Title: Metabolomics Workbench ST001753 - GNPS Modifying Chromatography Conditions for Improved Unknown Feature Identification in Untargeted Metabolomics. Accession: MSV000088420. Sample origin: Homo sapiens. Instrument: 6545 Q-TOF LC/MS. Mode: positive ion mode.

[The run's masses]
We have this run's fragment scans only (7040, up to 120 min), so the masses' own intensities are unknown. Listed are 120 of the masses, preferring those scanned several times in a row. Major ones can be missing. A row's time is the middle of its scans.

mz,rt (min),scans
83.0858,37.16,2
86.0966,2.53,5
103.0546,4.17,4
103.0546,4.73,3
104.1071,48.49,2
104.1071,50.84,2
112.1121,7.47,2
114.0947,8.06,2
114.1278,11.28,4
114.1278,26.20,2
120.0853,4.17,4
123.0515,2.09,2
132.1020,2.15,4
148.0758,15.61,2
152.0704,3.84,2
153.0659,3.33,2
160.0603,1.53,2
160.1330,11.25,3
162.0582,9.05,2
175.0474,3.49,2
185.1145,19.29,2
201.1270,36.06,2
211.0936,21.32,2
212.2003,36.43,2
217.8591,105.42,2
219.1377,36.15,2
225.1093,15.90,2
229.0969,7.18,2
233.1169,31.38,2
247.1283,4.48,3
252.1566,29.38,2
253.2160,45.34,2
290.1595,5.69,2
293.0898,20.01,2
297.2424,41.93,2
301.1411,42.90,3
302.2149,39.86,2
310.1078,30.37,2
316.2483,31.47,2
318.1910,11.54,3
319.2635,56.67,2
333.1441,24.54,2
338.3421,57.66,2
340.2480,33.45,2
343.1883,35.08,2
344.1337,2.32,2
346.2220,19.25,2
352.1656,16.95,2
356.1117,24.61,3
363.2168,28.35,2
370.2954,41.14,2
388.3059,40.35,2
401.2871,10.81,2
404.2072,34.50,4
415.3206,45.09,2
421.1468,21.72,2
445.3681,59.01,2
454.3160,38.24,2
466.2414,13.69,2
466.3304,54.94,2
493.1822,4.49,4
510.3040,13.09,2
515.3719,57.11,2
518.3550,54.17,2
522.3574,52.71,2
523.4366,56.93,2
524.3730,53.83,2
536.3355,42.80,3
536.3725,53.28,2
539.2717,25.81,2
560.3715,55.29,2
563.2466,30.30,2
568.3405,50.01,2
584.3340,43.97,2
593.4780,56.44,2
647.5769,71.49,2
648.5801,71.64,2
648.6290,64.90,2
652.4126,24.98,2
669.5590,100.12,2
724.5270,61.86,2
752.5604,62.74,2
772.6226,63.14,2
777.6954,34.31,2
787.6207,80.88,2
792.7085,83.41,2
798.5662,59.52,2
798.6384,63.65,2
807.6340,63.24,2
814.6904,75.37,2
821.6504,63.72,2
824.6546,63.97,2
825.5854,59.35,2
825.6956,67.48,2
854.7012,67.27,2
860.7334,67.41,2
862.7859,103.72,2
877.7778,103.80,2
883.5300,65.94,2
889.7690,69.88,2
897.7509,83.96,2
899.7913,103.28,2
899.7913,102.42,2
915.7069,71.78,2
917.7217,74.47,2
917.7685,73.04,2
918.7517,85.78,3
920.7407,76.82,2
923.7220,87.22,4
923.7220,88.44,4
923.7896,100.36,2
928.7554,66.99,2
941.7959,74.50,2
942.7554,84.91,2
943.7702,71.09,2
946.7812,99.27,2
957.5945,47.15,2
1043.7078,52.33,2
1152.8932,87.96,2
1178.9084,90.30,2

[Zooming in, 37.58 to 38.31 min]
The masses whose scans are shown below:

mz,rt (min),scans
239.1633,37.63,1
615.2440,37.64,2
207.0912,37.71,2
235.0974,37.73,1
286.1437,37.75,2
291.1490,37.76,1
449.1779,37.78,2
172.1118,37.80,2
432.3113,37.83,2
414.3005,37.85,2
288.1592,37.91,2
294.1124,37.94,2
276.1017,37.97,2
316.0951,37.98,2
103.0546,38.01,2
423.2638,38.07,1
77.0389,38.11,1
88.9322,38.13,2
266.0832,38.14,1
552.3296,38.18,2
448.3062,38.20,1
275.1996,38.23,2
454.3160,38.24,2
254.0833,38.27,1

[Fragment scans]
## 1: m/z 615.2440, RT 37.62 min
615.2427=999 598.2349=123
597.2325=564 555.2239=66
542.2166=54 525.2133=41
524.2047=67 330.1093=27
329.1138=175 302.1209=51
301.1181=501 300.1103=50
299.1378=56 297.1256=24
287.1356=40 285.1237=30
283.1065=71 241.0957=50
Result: Ion C33H35N4O8+, likely [M+H]+ of C33H34N4O8; structure open. (p = 0.89).
Peak formulas, by exact mass:
241.0957 C14H13N2O2+
283.1065 C16H15N2O3+
285.1237 C16H17N2O3+
299.1378 C17H19N2O3+
301.1181 C16H17N2O4+
329.1138 C17H17N2O5+
524.2047 C32H30NO6+
525.2133 C30H29N4O5+
542.2166 C32H32NO7+
555.2239 C31H31N4O6+
597.2325 C33H33N4O7+
615.2427 C33H35N4O8+ (precursor)

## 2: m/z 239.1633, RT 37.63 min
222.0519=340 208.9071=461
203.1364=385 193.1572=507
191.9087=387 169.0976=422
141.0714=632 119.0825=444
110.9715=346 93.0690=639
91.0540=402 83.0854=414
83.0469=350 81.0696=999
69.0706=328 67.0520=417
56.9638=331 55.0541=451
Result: Ion formula probably C14H23O3+. Some main peaks are unassigned, so the spectrum may be mixed.

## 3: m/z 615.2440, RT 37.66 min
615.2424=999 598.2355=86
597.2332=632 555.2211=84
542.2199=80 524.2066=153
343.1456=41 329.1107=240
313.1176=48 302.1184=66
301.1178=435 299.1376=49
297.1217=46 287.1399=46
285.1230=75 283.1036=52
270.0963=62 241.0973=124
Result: Ion C33H35N4O8+, likely [M+H]+ of C33H34N4O8; structure open. (p = 0.87).
Peak formulas, by exact mass:
241.0973 C14H13N2O2+
270.0963 C12H16NO6+
283.1036 C11H15N4O5+
285.1230 C16H17N2O3+
297.1217 C17H17N2O3+
299.1376 C17H19N2O3+
301.1178 C16H17N2O4+
313.1176 C17H17N2O4+
329.1107 C14H19NO8+•
524.2066 C32H30NO6+
555.2211 C31H31N4O6+
597.2332 C33H33N4O7+
615.2424 C33H35N4O8+ (precursor)

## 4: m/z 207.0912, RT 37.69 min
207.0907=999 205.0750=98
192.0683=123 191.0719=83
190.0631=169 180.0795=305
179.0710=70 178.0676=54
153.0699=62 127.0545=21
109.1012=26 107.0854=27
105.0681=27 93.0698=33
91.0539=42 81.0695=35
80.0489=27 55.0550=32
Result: Ion C14H11N2+, likely [M+H]+ of C14H10N2; structure open. (p = 0.88).
Peak formulas, by exact mass:
80.0489 C5H6N+
91.0539 C7H7+
127.0545 C10H7+
153.0699 C12H9+
180.0795 C13H10N+
191.0719 C14H9N+•
192.0683 C13H8N2+•
207.0907 C14H11N2+ (precursor)

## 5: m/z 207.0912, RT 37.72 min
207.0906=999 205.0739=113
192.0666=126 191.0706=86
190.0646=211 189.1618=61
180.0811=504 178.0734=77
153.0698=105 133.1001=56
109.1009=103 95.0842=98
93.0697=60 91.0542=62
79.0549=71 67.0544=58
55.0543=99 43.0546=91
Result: Ion formula probably C14H11N2+. This spectrum alone may not be enough to confirm it.

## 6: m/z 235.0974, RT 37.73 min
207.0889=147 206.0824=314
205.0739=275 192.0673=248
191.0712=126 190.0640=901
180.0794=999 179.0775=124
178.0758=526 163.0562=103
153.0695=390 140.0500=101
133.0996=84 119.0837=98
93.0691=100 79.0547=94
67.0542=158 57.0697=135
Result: Low-mass fragments fit 93.0691 C7H9+, 79.0547 C6H7+, 67.0542 C5H7+, 57.0697 C4H9+. Formula: undetermined. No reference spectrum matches.

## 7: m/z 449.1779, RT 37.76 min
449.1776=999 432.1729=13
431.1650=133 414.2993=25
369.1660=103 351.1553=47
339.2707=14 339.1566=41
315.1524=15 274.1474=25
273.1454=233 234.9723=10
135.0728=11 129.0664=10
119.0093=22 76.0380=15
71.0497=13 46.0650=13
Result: Ion C21H30NaO9+, likely [M+Na]+ of C21H30O9; structure open. (p = 0.88).
Peak formulas, by exact mass:
71.0497 C4H7O+
119.0093 C5H4NaO2+
273.1454 C15H22NaO3+
339.1566 C19H24NaO4+
369.1660 C20H26NaO5+
431.1650 C21H28NaO8+
449.1776 C21H30NaO9+ (precursor)

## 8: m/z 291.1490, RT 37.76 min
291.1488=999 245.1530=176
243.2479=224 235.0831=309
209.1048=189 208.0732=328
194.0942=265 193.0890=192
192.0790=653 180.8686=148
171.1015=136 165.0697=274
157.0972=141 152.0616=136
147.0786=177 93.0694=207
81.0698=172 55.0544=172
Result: Low-mass fragments fit 157.0972 C7H13N2O2+, 93.0694 C7H9+, 81.0698 C6H9+, 55.0544 C4H7+. Formula: undetermined. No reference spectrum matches.

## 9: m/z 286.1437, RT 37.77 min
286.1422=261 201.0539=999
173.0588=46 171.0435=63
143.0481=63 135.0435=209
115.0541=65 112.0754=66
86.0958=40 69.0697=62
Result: C17H19NO3, seen as [M+H]+. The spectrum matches Piperine, O=C(C=CC=Cc1ccc2c(c1)OCO2)N1CCCCC1 (MSI level 2). Belongs to Alkaloids and derivatives.
Peak formulas, by exact mass:
69.0697 C5H9+
86.0958 C5H12N+ from *N1CCCCC1
112.0754 C6H10NO+ from *C(=O)N1CCCCC1
115.0541 C9H7+
135.0435 C8H7O2+
143.0481 C10H7O+
171.0435 C11H7O2+
173.0588 C11H9O2+ from *C=CC=Cc1ccc2c(c1)OCO2
201.0539 C12H9O3+ from *C(=O)C=CC=Cc1ccc2c(c1)OCO2
286.1422 C17H20NO3+ (precursor)

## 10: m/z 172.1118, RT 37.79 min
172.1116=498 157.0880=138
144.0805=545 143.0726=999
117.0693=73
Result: Ion C12H14N+, likely [M+H]+ of C12H13N; structure open. (p = 0.95).
Peak formulas, by exact mass:
117.0693 C9H9+
143.0726 C10H9N+•
144.0805 C10H10N+
157.0880 C11H11N+•
172.1116 C12H14N+ (precursor)
Possible structures for C12H13N [M+H]+ (probability):
CCc1c[nH]cc1-c1ccccc1 (in silico): 0.15
N-ethylnaphthalen-1-amine, CCNc1cccc2ccccc12: 0.14
N-ethylnaphthalen-2-amine, CCNc1ccc2ccccc2c1: 0.09
none of these: 0.62

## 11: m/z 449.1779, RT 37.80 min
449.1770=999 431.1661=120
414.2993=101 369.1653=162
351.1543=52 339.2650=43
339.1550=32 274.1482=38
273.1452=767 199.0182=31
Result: Ion C21H30NaO9+, likely [M+Na]+ of C21H30O9; structure open. (p = 0.89).
Peak formulas, by exact mass:
273.1452 C15H22NaO3+
339.1550 C19H24NaO4+
369.1653 C20H26NaO5+
431.1661 C21H28NaO8+
449.1770 C21H30NaO9+ (precursor)

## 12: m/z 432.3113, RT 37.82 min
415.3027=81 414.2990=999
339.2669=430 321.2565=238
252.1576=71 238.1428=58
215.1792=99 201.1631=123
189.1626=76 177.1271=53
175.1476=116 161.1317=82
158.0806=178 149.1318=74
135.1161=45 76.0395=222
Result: Putatively Glycoursodeoxycholic acid (C26H43NO5, [M+H-H2O]+): CC(CCC(=O)NCC(=O)O)C1CCC2C3C(O)CC4CC(O)CCC4(C)C3CCC12C. Compound class: Lipids and lipid-like molecules / Steroids and steroid derivatives.
Peak formulas, by exact mass:
76.0395 C2H6NO2+
135.1161 C10H15+
149.1318 C11H17+
158.0806 C7H12NO3+ from *C(C)CCC(=O)NCC(=O)O
161.1317 C12H17+
175.1476 C13H19+
177.1271 C12H17O+
189.1626 C14H21+
201.1631 C15H21+
215.1792 C16H23+
238.1428 C13H20NO3+
321.2565 C24H33+
339.2669 C24H35O+
414.2990 C26H40NO3+

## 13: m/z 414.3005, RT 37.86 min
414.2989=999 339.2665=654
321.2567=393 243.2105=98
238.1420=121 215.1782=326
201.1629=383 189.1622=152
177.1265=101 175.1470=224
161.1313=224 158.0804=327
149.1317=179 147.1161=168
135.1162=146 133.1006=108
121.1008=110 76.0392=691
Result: Ion formula C26H40NO3+; adduct and structure open. (p = 1.00). Likely class: Steroids and steroid derivatives.
Peak formulas, by exact mass:
76.0392 C2H6NO2+
121.1008 C9H13+
133.1006 C10H13+
135.1162 C10H15+
147.1161 C11H15+
149.1317 C11H17+
158.0804 C7H12NO3+
161.1313 C12H17+
175.1470 C13H19+
177.1265 C12H17O+
201.1629 C15H21+
215.1782 C16H23+
243.2105 C18H27+
321.2567 C24H33+
339.2665 C24H35O+
414.2989 C26H40NO3+ (precursor)

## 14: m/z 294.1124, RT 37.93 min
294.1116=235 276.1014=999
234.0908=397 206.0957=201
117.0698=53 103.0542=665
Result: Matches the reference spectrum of oxaprozin. Formula C18H15NO3, ion [M+H]+, structure O=C(O)CCc1nc(-c2ccccc2)c(-c2ccccc2)o1. (Organoheterocyclic compounds / Azoles).
Peak formulas, by exact mass:
103.0542 C8H7+
117.0698 C9H9+
206.0957 C15H12N+
234.0908 C16H12NO+ from *Cc1nc(-c2ccccc2)c(-c2ccccc2)o1
276.1014 C18H14NO2+
294.1116 C18H16NO3+ (precursor)

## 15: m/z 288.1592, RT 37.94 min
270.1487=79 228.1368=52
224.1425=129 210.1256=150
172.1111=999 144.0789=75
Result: C17H21NO3, seen as [M+H]+. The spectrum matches Etodolac, CCc1cccc2c3c([nH]c12)C(CC)(CC(=O)O)OCC3 (MSI level 2). Class: Indoles and derivatives.
Peak formulas, by exact mass:
172.1111 C12H14N+
224.1425 C16H18N+
228.1368 C15H18NO+ from *C1(CC)OCCc2c1[nH]c1c(CC)cccc21
270.1487 C17H20NO2+

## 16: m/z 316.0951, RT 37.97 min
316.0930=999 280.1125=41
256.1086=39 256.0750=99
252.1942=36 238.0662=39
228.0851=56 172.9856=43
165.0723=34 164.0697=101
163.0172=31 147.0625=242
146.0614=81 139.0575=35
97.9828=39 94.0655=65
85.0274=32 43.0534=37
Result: Appears at about the same time as scan 14, and the two masses fit one molecule, C18H15NO3, as [M+H]+ there and [M+Na]+ here. So this ion is probably C18H15NNaO3+.

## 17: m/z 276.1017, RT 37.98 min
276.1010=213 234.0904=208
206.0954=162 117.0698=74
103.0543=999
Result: Elutes with scan 14, and together they fit one molecule, C18H15NO3, as [M+H]+ there and [M+H-H2O]+ here. That would make the ion C18H14NO2+.
Peak formulas, by exact mass:
103.0543 C8H7+
117.0698 C9H9+
206.0954 C15H12N+
234.0904 C16H12NO+
276.1010 C18H14NO2+ (precursor)

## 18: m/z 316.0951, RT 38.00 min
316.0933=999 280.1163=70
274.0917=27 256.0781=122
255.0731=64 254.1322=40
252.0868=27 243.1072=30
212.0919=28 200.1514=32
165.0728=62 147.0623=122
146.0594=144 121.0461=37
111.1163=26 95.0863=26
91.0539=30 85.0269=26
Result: Elutes with scan 14, and the two masses fit one molecule, C18H15NO3, as [M+H]+ there and [M+Na]+ here. The ion is then C18H15NNaO3+.

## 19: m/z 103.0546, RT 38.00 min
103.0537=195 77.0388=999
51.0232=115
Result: Ion formula C8H7+; adduct and structure open. (p = 0.99).
Peak formulas, by exact mass:
51.0232 C4H3+
77.0388 C6H5+
103.0537 C8H7+ (precursor)

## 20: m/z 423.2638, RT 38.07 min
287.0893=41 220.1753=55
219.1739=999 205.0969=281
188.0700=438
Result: [M+H]+ of C26H34N2O3, probably CC(C)(C)c1cc(CNC(Cc2c[nH]c3ccccc23)C(=O)O)cc(C(C)(C)C)c1O. (p = 0.71). Likely class: Carboxylic acids and derivatives.
Peak formulas, by exact mass:
188.0700 C11H10NO2+ from *C(Cc1c[nH]c2ccccc12)C(=O)O
205.0969 C11H13N2O2+ from *NC(Cc1c[nH]c2ccccc12)C(=O)O
219.1739 C15H23O+ from *Cc1cc(C(C)(C)C)c(O)c(C(C)(C)C)c1
Possible structures for C26H34N2O3 [M+H]+ (probability):
CC(C)(C)c1cc(CNC(Cc2c[nH]c3ccccc23)C(=O)O)cc(C(C)(C)C)c1O: 0.71
none of these: 0.29

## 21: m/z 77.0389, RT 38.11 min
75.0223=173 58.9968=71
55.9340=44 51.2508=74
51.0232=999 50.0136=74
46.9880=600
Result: Ion formula C6H5+; adduct and structure open. May be an in-source fragment. (p = 0.91).
Peak formulas, by exact mass:
51.0232 C4H3+

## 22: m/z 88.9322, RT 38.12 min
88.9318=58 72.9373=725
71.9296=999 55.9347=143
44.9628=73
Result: Likely inorganic or metal-containing ion. (p = 0.80)

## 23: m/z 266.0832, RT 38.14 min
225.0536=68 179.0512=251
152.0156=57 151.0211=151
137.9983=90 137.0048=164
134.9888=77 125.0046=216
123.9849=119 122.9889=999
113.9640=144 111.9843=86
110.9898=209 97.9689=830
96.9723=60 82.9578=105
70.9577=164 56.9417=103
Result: Candidate ion formulas, none certain: C13H16NO3S+, score 0.12. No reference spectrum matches.

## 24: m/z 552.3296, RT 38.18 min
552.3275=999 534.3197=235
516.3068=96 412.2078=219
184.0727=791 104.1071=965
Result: A weak lead: LPC 18:2;O2, C26H50NO9P, [M+H]+. (p = 0.88).
Peak formulas, by exact mass:
104.1071 C5H14NO+
184.0727 C5H15NO4P+
412.2078 C17H35NO8P+
516.3068 C26H47NO7P+
534.3197 C26H49NO8P+
552.3275 C26H51NO9P+ (precursor)

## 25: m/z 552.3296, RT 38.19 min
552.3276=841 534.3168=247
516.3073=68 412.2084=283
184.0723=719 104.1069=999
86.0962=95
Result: A weak lead: LPC 18:2;O2, C26H50NO9P, [M+H]+. (p = 0.74).
Peak formulas, by exact mass:
86.0962 C5H12N+
104.1069 C5H14NO+
184.0723 C5H15NO4P+
412.2084 C17H35NO8P+
516.3073 C26H47NO7P+
534.3168 C26H49NO8P+
552.3276 C26H51NO9P+ (precursor)

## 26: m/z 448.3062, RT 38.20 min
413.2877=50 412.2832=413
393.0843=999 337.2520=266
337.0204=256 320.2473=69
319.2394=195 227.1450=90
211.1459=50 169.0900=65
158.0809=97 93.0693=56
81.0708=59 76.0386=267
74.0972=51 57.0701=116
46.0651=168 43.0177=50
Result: Losses from the precursor: 2 H2O to 412.2832. Low-mass fragments fit 158.0809 C7H12NO3+, 93.0693 C7H9+, 76.0386 C2H6NO2+, 57.0701 C4H9+, 46.0651 C2H8N+, 43.0177 C2H3O+. Formula: undetermined. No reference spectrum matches.

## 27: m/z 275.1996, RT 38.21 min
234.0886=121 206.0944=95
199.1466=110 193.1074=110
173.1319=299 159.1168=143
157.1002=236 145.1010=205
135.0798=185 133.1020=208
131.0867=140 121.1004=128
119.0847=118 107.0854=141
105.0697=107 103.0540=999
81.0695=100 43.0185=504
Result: Ion formula probably C18H27O2+. A better scan would help confirm this. (p = 0.81).
Peak formulas, by exact mass:
43.0185 C2H3O+
81.0695 C6H9+
103.0540 C8H7+
105.0697 C8H9+
107.0854 C8H11+
119.0847 C9H11+
121.1004 C9H13+
135.0798 C9H11O+
145.1010 C11H13+
157.1002 C12H13+
159.1168 C12H15+
173.1319 C13H17+
Possible structures for C18H26O2 [M+H]+ (probability):
Nandrolone, CC12CCC3C4CCC(=O)C=C4CCC3C1CCC2O: 0.20
none of these: 0.80

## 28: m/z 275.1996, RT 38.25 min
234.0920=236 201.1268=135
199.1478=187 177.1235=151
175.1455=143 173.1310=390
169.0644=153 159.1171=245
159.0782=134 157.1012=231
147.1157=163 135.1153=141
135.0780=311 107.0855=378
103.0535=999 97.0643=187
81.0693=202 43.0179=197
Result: Ion formula probably C18H27O2+. (p = 0.84).
Peak formulas, by exact mass:
43.0179 C2H3O+
81.0693 C6H9+
97.0643 C6H9O+
103.0535 C8H7+
107.0855 C8H11+
147.1157 C11H15+
157.1012 C12H13+
159.1171 C12H15+
199.1478 C15H19+
201.1268 C14H17O+
Possible structures for C18H26O2 [M+H]+ (probability):
Nandrolone, CC12CCC3C4CCC(=O)C=C4CCC3C1CCC2O: 0.28
CC12CCC3C4=CC(=O)CCC4CCC3C1CCC2O: 0.03
none of these: 0.69

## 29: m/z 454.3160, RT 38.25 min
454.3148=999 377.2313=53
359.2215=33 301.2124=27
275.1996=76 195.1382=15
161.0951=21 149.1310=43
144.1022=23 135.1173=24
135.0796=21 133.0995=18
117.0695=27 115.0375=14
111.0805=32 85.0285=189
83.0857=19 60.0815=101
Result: Level 3: CAR 18:3;O2 | C25H43NO6 | [M+H]+.
Peak formulas, by exact mass:
60.0815 C3H10N+
83.0857 C6H11+
85.0285 C4H5O2+
111.0805 C7H11O+
117.0695 C9H9+
135.0796 C9H11O+
135.1173 C10H15+
144.1022 C7H14NO2+
161.0951 C11H13O+
195.1382 C12H19O2+
275.1996 C18H27O2+
359.2215 C22H31O4+
377.2313 C22H33O5+
454.3148 C25H44NO6+ (precursor)

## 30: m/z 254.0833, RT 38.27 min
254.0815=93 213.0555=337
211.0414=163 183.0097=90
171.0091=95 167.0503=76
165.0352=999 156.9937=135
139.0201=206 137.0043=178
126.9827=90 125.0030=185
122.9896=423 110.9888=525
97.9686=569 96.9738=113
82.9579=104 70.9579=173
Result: Probably not a sample metabolite as such: iron adduct ion, FeC11H20NO2+. (p = 0.89)

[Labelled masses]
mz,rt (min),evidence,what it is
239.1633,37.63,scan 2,tentatively C14H23O3+ (the spectrum may be mixed)
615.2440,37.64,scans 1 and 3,probably C33H34N4O8 [M+H]+
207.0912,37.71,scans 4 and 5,probably C14H10N2 [M+H]+
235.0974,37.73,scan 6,unassigned
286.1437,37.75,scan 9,"putatively Piperine, C17H19NO3 [M+H]+"
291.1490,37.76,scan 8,unassigned
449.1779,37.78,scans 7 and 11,probably C21H30O9 [M+Na]+
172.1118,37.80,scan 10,probably C12H13N [M+H]+
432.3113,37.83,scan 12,"putatively Glycoursodeoxycholic acid, C26H43NO5 [M+H-H2O]+"
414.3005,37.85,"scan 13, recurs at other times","C26H40NO3+ (perhaps background, or a peak's tail)"
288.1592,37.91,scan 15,"putatively Etodolac, C17H21NO3 [M+H]+"
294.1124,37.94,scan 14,"putatively oxaprozin, C18H15NO3 [M+H]+"
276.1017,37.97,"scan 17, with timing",probably [M+H-H2O]+ of the molecule that gives 294.1124 (putatively oxaprozin)
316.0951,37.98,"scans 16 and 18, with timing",probably [M+Na]+ of the molecule that gives 294.1124 (putatively oxaprozin)
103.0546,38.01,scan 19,C8H7+
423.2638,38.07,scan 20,"likely CC(C)(C)c1cc(CNC(Cc2c[nH]c3ccccc23)C(=O)O)cc(C(C)(C)C)c1O, C26H34N2O3 [M+H]+"
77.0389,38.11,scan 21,probably C6H5+
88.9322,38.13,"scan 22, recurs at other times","probably an inorganic or metal-containing ion (perhaps background, or a peak's tail)"
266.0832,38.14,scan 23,unassigned
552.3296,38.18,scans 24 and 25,"tentatively LPC 18:2;O2, C26H50NO9P [M+H]+"
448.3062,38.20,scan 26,unassigned
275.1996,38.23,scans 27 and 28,tentatively C18H27O2+
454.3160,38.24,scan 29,"CAR 18:3;O2, C25H43NO6 [M+H]+"
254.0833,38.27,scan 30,probably an iron adduct ion

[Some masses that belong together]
- At 37.94 min, 3 masses probably come from one molecule, putatively oxaprozin (C18H15NO3): 294.1124 [M+H]+, 316.0951 [M+Na]+ and 276.1017 [M+H-H2O]+.